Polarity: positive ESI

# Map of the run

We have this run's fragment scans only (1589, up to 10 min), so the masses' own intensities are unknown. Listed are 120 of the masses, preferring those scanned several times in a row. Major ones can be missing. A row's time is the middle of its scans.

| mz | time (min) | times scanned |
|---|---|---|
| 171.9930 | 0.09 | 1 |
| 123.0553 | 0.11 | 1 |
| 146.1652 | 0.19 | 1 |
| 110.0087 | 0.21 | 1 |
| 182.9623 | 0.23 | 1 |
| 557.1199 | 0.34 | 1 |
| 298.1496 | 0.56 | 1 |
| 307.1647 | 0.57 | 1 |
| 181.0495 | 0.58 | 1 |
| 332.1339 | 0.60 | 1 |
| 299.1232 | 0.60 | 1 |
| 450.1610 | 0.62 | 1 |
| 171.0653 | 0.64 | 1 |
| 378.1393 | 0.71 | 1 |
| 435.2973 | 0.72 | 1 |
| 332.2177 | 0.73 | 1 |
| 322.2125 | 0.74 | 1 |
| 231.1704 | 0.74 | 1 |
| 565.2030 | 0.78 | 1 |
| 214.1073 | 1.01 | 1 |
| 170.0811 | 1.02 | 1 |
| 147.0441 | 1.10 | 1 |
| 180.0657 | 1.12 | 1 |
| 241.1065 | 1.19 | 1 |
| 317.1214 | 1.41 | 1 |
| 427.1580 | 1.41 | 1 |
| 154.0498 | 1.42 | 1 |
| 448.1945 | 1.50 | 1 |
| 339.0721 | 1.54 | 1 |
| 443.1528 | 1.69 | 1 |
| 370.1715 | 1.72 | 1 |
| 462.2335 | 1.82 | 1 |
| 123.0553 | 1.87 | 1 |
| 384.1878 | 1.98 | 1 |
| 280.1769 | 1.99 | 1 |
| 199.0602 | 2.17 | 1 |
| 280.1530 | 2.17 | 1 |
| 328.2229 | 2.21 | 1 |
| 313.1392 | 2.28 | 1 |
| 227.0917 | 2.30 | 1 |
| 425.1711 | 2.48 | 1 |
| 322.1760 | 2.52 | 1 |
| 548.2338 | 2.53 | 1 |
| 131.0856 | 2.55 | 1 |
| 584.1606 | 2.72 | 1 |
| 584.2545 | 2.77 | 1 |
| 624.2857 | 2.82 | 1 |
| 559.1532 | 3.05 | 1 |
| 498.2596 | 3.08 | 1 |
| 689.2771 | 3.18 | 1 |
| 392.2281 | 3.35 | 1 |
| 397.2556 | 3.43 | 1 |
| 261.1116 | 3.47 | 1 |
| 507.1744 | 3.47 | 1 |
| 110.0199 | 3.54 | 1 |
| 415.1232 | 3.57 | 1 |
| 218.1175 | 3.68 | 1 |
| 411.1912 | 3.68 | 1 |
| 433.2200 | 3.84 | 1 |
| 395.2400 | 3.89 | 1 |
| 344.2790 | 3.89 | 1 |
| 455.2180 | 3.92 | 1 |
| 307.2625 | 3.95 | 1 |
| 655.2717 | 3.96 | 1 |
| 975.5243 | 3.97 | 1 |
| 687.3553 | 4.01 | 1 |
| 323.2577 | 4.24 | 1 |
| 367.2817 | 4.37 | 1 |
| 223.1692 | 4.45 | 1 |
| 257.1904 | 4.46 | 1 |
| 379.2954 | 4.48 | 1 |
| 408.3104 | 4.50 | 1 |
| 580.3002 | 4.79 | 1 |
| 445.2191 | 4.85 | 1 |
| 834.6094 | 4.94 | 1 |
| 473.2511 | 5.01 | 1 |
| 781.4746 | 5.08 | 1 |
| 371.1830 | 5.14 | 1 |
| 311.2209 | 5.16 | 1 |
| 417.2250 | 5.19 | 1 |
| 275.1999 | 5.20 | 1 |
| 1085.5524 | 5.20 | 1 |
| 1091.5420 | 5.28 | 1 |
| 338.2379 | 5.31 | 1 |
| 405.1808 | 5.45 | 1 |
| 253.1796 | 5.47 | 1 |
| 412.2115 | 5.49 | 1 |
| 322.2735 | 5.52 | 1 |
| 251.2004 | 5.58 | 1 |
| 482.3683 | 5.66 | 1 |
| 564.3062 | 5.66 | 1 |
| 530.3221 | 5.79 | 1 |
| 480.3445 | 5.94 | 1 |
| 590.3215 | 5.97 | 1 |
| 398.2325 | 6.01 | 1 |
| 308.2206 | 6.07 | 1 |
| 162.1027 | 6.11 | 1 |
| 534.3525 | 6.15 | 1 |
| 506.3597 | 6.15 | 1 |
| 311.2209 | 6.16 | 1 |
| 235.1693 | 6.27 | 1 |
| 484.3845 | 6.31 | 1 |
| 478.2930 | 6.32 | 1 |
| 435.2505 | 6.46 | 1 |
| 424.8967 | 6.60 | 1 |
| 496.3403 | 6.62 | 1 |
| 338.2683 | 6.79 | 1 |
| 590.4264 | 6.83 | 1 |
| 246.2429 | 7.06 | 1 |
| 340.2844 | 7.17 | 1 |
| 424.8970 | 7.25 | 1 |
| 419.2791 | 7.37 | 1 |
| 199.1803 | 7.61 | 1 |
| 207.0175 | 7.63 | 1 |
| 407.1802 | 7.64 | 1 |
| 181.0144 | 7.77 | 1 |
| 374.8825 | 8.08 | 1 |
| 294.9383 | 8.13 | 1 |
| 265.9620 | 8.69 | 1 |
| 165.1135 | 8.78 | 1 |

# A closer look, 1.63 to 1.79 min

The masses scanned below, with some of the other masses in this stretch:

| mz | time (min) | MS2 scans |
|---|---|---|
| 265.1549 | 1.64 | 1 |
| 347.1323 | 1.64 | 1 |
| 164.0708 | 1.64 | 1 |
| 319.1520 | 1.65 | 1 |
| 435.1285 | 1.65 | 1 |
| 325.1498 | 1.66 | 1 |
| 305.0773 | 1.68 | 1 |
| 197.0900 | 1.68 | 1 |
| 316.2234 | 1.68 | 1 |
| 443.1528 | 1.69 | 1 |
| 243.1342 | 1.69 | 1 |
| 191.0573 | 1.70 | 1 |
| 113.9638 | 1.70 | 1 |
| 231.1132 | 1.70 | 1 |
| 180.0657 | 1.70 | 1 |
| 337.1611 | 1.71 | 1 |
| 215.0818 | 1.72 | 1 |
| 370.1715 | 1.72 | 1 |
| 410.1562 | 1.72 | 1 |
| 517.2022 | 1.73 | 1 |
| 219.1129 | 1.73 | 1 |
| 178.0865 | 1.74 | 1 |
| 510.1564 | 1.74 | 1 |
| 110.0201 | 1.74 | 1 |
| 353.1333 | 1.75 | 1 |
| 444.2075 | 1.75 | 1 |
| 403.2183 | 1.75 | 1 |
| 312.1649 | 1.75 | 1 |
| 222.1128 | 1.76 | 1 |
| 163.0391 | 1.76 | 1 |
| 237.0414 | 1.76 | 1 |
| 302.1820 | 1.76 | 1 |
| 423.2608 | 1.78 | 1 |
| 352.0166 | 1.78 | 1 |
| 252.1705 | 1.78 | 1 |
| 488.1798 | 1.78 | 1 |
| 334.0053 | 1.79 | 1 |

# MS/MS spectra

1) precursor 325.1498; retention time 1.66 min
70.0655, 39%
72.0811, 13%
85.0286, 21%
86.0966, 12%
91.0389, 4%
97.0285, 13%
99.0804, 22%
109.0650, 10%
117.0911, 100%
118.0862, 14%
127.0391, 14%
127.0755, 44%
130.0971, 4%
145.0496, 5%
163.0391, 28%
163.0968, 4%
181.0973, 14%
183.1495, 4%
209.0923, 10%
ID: Low-mass fragments fit 127.0755 C7H11O2+, 118.0862 C5H12NO2+, 117.0911 C6H13O2+, 109.0650 C7H9O+, 97.0285 C5H5O2+, 86.0966 C5H12N+, 85.0286 C4H5O2+, 72.0811 C4H10N+, 70.0655 C4H8N+. Often a marker: 70.0655 (proline immonium); isomers are possible. Candidate ion formulas, none certain: C14H21N4O5+ 0.17. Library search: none.

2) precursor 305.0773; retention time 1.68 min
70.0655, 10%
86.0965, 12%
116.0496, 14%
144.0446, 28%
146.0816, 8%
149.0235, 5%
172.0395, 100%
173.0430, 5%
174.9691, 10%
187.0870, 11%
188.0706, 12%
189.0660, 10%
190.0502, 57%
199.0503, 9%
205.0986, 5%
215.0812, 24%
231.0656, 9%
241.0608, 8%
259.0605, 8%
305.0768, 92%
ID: Ion C14H13N2O6+, likely [M+H]+ of C14H12N2O6; structure open. Class: Carboxylic acids and derivatives.
Peaks:
70.0655: C4H8N+
116.0496: C8H6N+
144.0446: C9H6NO+
149.0235: C8H5O3+
172.0395: C10H6NO2+
187.0870: C11H11N2O+
188.0706: C11H10NO2+
189.0660: C10H9N2O2+
190.0502: C10H8NO3+
199.0503: C11H7N2O2+
215.0812: C12H11N2O2+ loss of C2H2O4
231.0656: C13H11O4+ loss of CH2N2O2
241.0608: C13H9N2O3+ loss of CH2O2 + H2O
305.0768: C14H13N2O6+ precursor
Chance of each structure for C14H12N2O6 [M+H]+:
2-(2-oxo-1,2-dihydroquinoline-4-carboxamido)succinic acid, O=C(O)CC(NC(=O)c1cc(O)nc2ccccc12)C(=O)O, p=0.17
something else, p=0.83

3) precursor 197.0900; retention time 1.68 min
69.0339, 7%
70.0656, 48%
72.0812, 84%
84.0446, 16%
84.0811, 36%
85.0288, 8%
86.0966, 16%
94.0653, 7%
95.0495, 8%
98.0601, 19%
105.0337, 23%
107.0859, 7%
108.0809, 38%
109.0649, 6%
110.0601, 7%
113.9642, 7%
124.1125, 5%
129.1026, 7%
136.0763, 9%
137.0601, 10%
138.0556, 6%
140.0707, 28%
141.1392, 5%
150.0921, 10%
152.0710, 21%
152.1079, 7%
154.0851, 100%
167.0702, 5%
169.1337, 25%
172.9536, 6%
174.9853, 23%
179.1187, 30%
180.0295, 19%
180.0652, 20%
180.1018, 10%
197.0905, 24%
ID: Ion C7H14N2NaO3+, likely [M+Na]+ of C7H14N2O3; structure open. Class: Carboxylic acids and derivatives. Another ion of the same compound would help confirm this.
Peaks:
69.0339: C4H5O+
70.0656: C4H8N+
72.0812: C4H10N+
84.0446: C4H6NO+
84.0811: C5H10N+
85.0288: C4H5O2+
86.0966: C5H12N+
94.0653: C6H8N+
95.0495: C6H7O+
98.0601: C5H8NO+ loss of C2H6NNaO2
105.0337: C7H5O+
108.0809: C7H10N+
109.0649: C7H9O+
110.0601: C6H8NO+
129.1026: C6H13N2O+ loss of CHNaO2
138.0556: C7H8NO2+
140.0707: C7H10NO2+
197.0905: C7H14N2NaO3+ precursor

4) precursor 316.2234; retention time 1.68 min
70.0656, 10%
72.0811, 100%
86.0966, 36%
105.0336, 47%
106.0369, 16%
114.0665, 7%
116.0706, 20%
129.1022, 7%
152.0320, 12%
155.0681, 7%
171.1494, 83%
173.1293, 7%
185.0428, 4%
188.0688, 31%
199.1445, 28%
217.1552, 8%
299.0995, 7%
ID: [M+H]+ of C15H29N3O4; a weak lead is CC(C)C(N)C(=O)NC(C(=O)NC(C(=O)O)C(C)C)C(C)C or something close to it. Class: Polypeptides.
Peaks:
70.0656: C4H8N+
72.0811: C4H10N+
86.0966: C5H12N+
105.0336: C7H5O+
114.0665: C4H8N3O+
116.0706: C5H10NO2+
129.1022: C6H13N2O+
171.1494: C9H19N2O+
173.1293: C8H17N2O2+
199.1445: C10H19N2O2+
217.1552: C10H21N2O3+ loss of C5H9NO

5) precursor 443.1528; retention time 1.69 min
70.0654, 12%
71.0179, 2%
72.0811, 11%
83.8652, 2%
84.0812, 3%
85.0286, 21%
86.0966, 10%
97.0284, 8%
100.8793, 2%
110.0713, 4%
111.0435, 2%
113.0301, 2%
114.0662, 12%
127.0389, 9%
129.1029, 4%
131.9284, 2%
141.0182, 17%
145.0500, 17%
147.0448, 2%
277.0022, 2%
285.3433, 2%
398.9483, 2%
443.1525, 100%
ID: Low-mass fragments fit 129.1029 C6H13N2O+, 114.0662 C4H8N3O+, 110.0713 C5H8N3+, 86.0966 C5H12N+, 85.0286 C4H5O2+, 84.0812 C5H10N+, 72.0811 C4H10N+, 70.0654 C4H8N+. Often a marker: 110.0713 (histidine immonium), 86.0966 (leucine or isoleucine immonium), 84.0812 (lysine or pipecolate immonium); isomers are possible. Candidate ion formulas, none certain: C16H23N6O9+ 0.12. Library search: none.

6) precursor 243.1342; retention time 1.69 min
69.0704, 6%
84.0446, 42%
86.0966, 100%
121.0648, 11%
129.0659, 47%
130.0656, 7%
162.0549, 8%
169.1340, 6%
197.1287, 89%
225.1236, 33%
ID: Ion C11H19N2O4+, likely [M+H]+ of C11H18N2O4; structure open. Class: Carboxylic acids and derivatives.
Peaks:
69.0704: C5H9+
84.0446: C4H6NO+
86.0966: C5H12N+
121.0648: C8H9O+
129.0659: C5H9N2O2+
130.0656: C9H8N+
162.0549: C9H8NO2+
169.1340: C9H17N2O+ loss of C2H2O3
197.1287: C10H17N2O2+ loss of CH2O2
225.1236: C11H17N2O3+ loss of H2O
Chance of each structure for C11H18N2O4 [M+H]+:
3-(5-butan-2-yl-3,6-dioxopiperazin-2-yl)propanoic acid, CCC(C)C1NC(=O)C(CCC(=O)O)NC1=O, p=0.07
PyroglutamylIsoleucine, CCC(C)C(NC(=O)C1CCC(=O)N1)C(=O)O, p=0.06
Pyroglutamylleucine, CC(C)CC(NC(=O)C1CCC(=O)N1)C(=O)O, p=0.05
something else, p=0.82

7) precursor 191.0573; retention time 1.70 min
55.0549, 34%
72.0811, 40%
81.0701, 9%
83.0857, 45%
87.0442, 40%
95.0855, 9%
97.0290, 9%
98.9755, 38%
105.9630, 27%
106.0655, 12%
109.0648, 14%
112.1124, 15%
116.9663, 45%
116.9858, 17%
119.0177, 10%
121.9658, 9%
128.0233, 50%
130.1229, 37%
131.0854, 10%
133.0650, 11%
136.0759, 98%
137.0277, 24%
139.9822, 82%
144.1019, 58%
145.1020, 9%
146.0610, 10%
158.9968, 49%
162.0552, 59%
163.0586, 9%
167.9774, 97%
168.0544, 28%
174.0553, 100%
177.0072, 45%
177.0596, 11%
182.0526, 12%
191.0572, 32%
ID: Low-mass fragments fit 136.0759 C8H10NO+, 109.0648 C7H9O+, 97.0290 C5H5O2+, 87.0442 C4H7O2+, 83.0857 C6H11+, 81.0701 C6H9+, 72.0811 C4H10N+, 55.0549 C4H7+. Often a marker: 136.0759 (tyrosine immonium); isomers are possible. Formula: undetermined. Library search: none.

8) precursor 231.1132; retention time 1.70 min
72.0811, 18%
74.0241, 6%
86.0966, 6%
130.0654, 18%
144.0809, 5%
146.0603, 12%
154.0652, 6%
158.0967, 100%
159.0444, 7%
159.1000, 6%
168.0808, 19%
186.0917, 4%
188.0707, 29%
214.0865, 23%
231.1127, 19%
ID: Neutral formula C13H14N2O2 ([M+H]+); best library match Tetrahydroharman-3-carboxylic acid, SMILES CC1NC(C(=O)O)Cc2c1[nH]c1ccccc21. Compound class: Alkaloids and derivatives > Harmala alkaloids.
Peaks:
74.0241: C2H4NO2+
130.0654: C9H8N+ indolylmethyl (quinolinium)
144.0809: C10H10N+ loss of C3H5NO2
146.0603: C9H8NO+ loss of C4H7NO
154.0652: C11H8N+ loss of C2H7NO2
158.0967: C11H12N+ loss of C2H3NO2
168.0808: C12H10N+ loss of CH5NO2
188.0707: C11H10NO2+ loss of C2H5N
214.0865: C13H12NO2+ loss of NH3
231.1127: C13H15N2O2+ precursor

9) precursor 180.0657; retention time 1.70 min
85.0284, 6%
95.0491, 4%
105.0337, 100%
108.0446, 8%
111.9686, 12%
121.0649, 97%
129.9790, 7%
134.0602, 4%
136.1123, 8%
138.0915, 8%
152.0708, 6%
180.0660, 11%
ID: Ion formula C9H10NO3+; adduct and structure open. Class: Benzene and substituted derivatives.
Peaks:
85.0284: C4H5O2+ loss of C5H5NO
95.0491: C6H7O+ loss of C3H3NO2
105.0337: C7H5O+ loss of C2H5NO2
108.0446: C6H6NO+ loss of C3H4O2
121.0649: C8H9O+ loss of CHNO2
134.0602: C8H8NO+ loss of CH2O2
152.0708: C8H10NO2+ loss of CO
180.0660: C9H10NO3+ precursor

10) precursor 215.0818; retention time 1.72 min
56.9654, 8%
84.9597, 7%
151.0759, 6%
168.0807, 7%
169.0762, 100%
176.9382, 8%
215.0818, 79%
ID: Best ion formula, uncertain: C12H11N2O2+.
Peaks:
169.0762: C11H9N2+ loss of CH2O2
215.0818: C12H11N2O2+ precursor

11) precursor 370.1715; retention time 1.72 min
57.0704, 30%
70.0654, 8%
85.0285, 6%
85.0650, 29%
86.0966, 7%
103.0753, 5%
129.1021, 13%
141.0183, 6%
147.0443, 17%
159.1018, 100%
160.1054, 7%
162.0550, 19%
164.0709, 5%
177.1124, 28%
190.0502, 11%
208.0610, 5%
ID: Ion C14H28NO10+, likely [M+NH4]+ of C14H24O10; structure open.
Peaks:
57.0704: C4H9+
85.0285: C4H5O2+
85.0650: C5H9O+
103.0753: C5H11O2+
141.0183: C6H5O4+
147.0443: C9H7O2+
159.1018: C8H15O3+
162.0550: C9H8NO2+
164.0709: C9H10NO2+
177.1124: C8H17O4+
190.0502: C10H8NO3+

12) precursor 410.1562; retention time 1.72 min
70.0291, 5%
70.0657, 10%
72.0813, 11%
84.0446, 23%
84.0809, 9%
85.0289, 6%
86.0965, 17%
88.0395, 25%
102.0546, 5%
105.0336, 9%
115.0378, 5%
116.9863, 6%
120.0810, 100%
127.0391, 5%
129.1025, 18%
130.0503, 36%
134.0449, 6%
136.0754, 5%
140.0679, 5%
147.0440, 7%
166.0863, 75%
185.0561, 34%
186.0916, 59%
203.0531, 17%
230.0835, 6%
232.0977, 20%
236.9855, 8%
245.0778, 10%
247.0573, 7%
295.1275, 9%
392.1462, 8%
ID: Ion C18H24N3O8+, likely [M+H]+ of C18H23N3O8; structure open.
Peaks:
70.0291: C3H4NO+
70.0657: C4H8N+
72.0813: C4H10N+
84.0446: C4H6NO+
84.0809: C5H10N+
85.0289: C4H5O2+
86.0965: C5H12N+
88.0395: C3H6NO2+
102.0546: C4H8NO2+
105.0336: C7H5O+
120.0810: C8H10N+
127.0391: C6H7O3+
129.1025: C6H13N2O+
130.0503: C5H8NO3+
134.0449: C4H8NO4+
136.0754: C8H10NO+
147.0440: C9H7O2+
166.0863: C9H12NO2+
185.0561: C7H9N2O4+
186.0916: C12H12NO+
203.0531: C6H9N3O5+•
232.0977: C13H14NO3+
245.0778: C9H13N2O6+
247.0573: C8H11N2O7+
295.1275: C14H19N2O5+
392.1462: C18H22N3O7+ loss of H2O
Chance of each structure for C18H23N3O8 [M+H]+:
NC(CC(=O)O)C(=O)NC(CCC(=O)NC(Cc1ccccc1)C(=O)O)C(=O)O (in silico), p=0.11
something else, p=0.89

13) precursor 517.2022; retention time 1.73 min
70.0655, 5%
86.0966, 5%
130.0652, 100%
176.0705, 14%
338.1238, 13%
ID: [M+NH4]+ of C22H29NO12; a weak lead is O=C(Cc1c[nH]c2ccccc12)OC1C(O)C(O)C(O)C(OC2OC(CO)C(O)C(O)C2O)C1O or something close to it. Class: Indoles and derivatives.
Peaks:
70.0655: C4H8N+
86.0966: C5H12N+
130.0652: C9H8N+
176.0705: C10H10NO2+
338.1238: C16H20NO7+
Chance of each structure for C22H29NO12 [M+NH4]+:
O=C(Cc1c[nH]c2ccccc12)OC1C(O)C(O)C(O)C(OC2OC(CO)C(O)C(O)C2O)C1O, p=0.26
O=C(Cc1c[nH]c2ccccc12)OC1C(O)C(O)C(OC2OC(CO)C(O)C(O)C2O)C(O)C1O, p=0.09
O=C(Cc1c[nH]c2ccccc12)OC1C(O)C(O)C(O)C(O)C1OC1OC(CO)C(O)C(O)C1O, p=0.03
something else, p=0.62

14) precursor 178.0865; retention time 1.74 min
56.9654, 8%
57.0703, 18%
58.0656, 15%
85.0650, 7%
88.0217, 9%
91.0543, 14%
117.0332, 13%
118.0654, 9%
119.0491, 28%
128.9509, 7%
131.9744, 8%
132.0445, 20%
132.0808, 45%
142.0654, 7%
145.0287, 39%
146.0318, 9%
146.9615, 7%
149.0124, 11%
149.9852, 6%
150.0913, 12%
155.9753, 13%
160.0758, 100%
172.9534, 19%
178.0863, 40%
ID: Ion formula C10H12NO2+; adduct and structure open.
Peaks:
57.0703: C4H9+
58.0656: C3H8N+
85.0650: C5H9O+ loss of C5H3NO
91.0543: C7H7+ loss of C3H5NO2
117.0332: C8H5O+ loss of C2H7NO
118.0654: C8H8N+ loss of C2H4O2
119.0491: C8H7O+ loss of C2H5NO
132.0445: C8H6NO+ loss of C2H6O
132.0808: C9H10N+ loss of CH2O2
142.0654: C10H8N+ loss of 2 H2O
150.0913: C9H12NO+ loss of CO
160.0758: C10H10NO+ loss of H2O
178.0863: C10H12NO2+ precursor

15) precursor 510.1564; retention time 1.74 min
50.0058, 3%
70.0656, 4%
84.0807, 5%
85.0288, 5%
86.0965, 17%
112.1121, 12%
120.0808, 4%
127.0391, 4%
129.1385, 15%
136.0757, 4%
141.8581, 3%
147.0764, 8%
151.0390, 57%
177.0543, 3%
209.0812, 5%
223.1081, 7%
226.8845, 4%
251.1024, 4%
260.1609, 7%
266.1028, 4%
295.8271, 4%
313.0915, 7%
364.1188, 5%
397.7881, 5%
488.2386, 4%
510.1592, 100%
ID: Low-mass fragments fit 147.0764 C5H11N2O3+, 129.1385 C7H17N2+, 127.0391 C6H7O3+, 120.0808 C8H10N+, 112.1121 C7H14N+, 86.0965 C5H12N+, 85.0288 C4H5O2+, 84.0807 C5H10N+, 70.0656 C4H8N+. Often a marker: 86.0965 (leucine or isoleucine immonium); isomers are possible. Candidate ion formulas, none certain: C18H28N3O14+ 0.14. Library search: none.

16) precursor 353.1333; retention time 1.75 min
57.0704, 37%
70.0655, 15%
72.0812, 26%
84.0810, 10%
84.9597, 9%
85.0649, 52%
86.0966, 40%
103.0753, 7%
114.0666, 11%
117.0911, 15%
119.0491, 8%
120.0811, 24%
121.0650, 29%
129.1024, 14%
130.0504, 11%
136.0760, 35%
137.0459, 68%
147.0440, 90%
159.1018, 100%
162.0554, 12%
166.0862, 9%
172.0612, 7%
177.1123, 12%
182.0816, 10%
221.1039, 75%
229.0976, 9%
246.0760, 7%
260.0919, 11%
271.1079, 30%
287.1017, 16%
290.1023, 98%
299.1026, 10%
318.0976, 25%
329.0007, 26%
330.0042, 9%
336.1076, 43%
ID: Neutral losses: NH3 to 336.1076, H2O + NH3 to 318.0976, 3 H2O to 299.1026. Candidate ion formulas, none certain: C16H21N2O7+ 0.76. Assuming C16H21N2O7+: fragments: 336.1076 C16H18NO7+, 318.0976 C16H16NO6+, 299.1026 C16H15N2O4+, 290.1023 C15H16NO5+, 287.1017 C15H15N2O4+, 271.1079 C15H15N2O3+, 260.0919 C14H14NO4+, 246.0760 C13H12NO4+, 229.0976 C13H13N2O2+, 182.0816 C9H12NO3+, 177.1123 C8H17O4+, 172.0612 C7H10NO4+, 166.0862 C9H12NO2+, 162.0554 C9H8NO2+, 159.1018 C8H15O3+, 147.0440 C9H7O2+, 136.0760 C8H10NO+, 130.0504 C5H8NO3+, 129.1024 C6H13N2O+, 121.0650 C8H9O+, 120.0811 C8H10N+, 119.0491 C8H7O+, 117.0911 C6H13O2+, 103.0753 C5H11O2+, 86.0966 C5H12N+, 85.0649 C5H9O+, 84.0810 C5H10N+, 72.0812 C4H10N+, 70.0655 C4H8N+, 57.0704 C4H9+. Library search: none.

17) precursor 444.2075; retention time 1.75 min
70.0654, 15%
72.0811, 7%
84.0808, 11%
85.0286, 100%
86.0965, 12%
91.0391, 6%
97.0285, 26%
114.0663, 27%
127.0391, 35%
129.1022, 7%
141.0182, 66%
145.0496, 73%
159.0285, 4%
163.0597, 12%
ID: Ion C17H34NO12+, likely [M+NH4]+ of C17H30O12; structure open. Class: Fatty Acyls.
Peaks:
85.0286: C4H5O2+
91.0391: C3H7O3+
97.0285: C5H5O2+
127.0391: C6H7O3+
141.0182: C6H5O4+
145.0496: C6H9O4+
159.0285: C6H7O5+
163.0597: C6H11O5+

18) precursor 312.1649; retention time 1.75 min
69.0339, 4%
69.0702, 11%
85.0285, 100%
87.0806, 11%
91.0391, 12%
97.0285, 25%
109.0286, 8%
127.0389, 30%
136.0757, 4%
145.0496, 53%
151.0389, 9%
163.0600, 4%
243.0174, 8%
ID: Ion C12H26NO8+, likely [M+NH4]+ of C12H22O8; structure open.
Peaks:
69.0339: C4H5O+
69.0702: C5H9+
85.0285: C4H5O2+
87.0806: C5H11O+
91.0391: C3H7O3+
97.0285: C5H5O2+
109.0286: C6H5O2+
127.0389: C6H7O3+
145.0496: C6H9O4+
151.0389: C8H7O3+
163.0600: C6H11O5+

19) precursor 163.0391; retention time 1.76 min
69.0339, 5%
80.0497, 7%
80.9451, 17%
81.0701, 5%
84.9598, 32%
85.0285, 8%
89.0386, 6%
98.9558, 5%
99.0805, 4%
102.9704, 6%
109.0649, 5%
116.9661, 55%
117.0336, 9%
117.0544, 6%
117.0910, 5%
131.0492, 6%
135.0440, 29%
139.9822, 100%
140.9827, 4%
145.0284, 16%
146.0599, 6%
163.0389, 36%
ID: Best ion formula, uncertain: C9H7O3+. Much of the strong signal is not assigned to this ion.

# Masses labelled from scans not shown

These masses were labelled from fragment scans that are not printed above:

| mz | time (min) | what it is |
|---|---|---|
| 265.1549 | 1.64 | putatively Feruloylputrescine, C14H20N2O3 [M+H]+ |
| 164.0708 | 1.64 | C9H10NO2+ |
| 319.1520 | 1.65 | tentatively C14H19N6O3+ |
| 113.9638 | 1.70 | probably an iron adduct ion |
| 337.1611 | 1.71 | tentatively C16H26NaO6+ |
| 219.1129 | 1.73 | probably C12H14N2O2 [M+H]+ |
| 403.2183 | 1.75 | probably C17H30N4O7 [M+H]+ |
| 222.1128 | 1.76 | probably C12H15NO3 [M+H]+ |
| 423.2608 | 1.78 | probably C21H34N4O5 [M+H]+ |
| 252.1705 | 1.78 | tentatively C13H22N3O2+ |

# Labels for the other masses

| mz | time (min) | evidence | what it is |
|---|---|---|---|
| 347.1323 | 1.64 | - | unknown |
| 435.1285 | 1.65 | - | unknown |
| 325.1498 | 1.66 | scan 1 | unknown |
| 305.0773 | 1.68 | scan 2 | probably C14H12N2O6 [M+H]+ |
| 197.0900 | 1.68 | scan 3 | probably C7H14N2O3 [M+Na]+ |
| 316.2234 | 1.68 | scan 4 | tentatively CC(C)C(N)C(=O)NC(C(=O)NC(C(=O)O)C(C)C)C(C)C or an isomer, C15H29N3O4 [M+H]+ |
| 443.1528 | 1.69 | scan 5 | unknown |
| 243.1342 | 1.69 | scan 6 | probably C11H18N2O4 [M+H]+ |
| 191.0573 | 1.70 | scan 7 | unknown |
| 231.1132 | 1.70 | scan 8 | putatively Tetrahydroharman-3-carboxylic acid, C13H14N2O2 [M+H]+ |
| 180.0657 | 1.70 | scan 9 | C9H10NO3+ |
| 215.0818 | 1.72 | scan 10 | tentatively C12H11N2O2+ |
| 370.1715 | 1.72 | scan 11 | probably C14H24O10 [M+NH4]+ |
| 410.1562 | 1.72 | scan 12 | probably C18H23N3O8 [M+H]+ |
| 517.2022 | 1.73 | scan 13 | tentatively O=C(Cc1c[nH]c2ccccc12)OC1C(O)C(O)C(O)C(OC2OC(CO)C(O)C(O)C2O)C1O or an isomer, C22H29NO12 [M+NH4]+ |
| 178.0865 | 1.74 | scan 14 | C10H12NO2+ |
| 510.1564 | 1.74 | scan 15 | unknown |
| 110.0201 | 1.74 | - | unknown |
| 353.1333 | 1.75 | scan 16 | unknown |
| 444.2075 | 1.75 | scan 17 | probably C17H30O12 [M+NH4]+ |
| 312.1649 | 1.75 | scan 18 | probably C12H22O8 [M+NH4]+ |
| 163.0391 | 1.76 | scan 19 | tentatively C9H7O3+ (the spectrum may be mixed) |
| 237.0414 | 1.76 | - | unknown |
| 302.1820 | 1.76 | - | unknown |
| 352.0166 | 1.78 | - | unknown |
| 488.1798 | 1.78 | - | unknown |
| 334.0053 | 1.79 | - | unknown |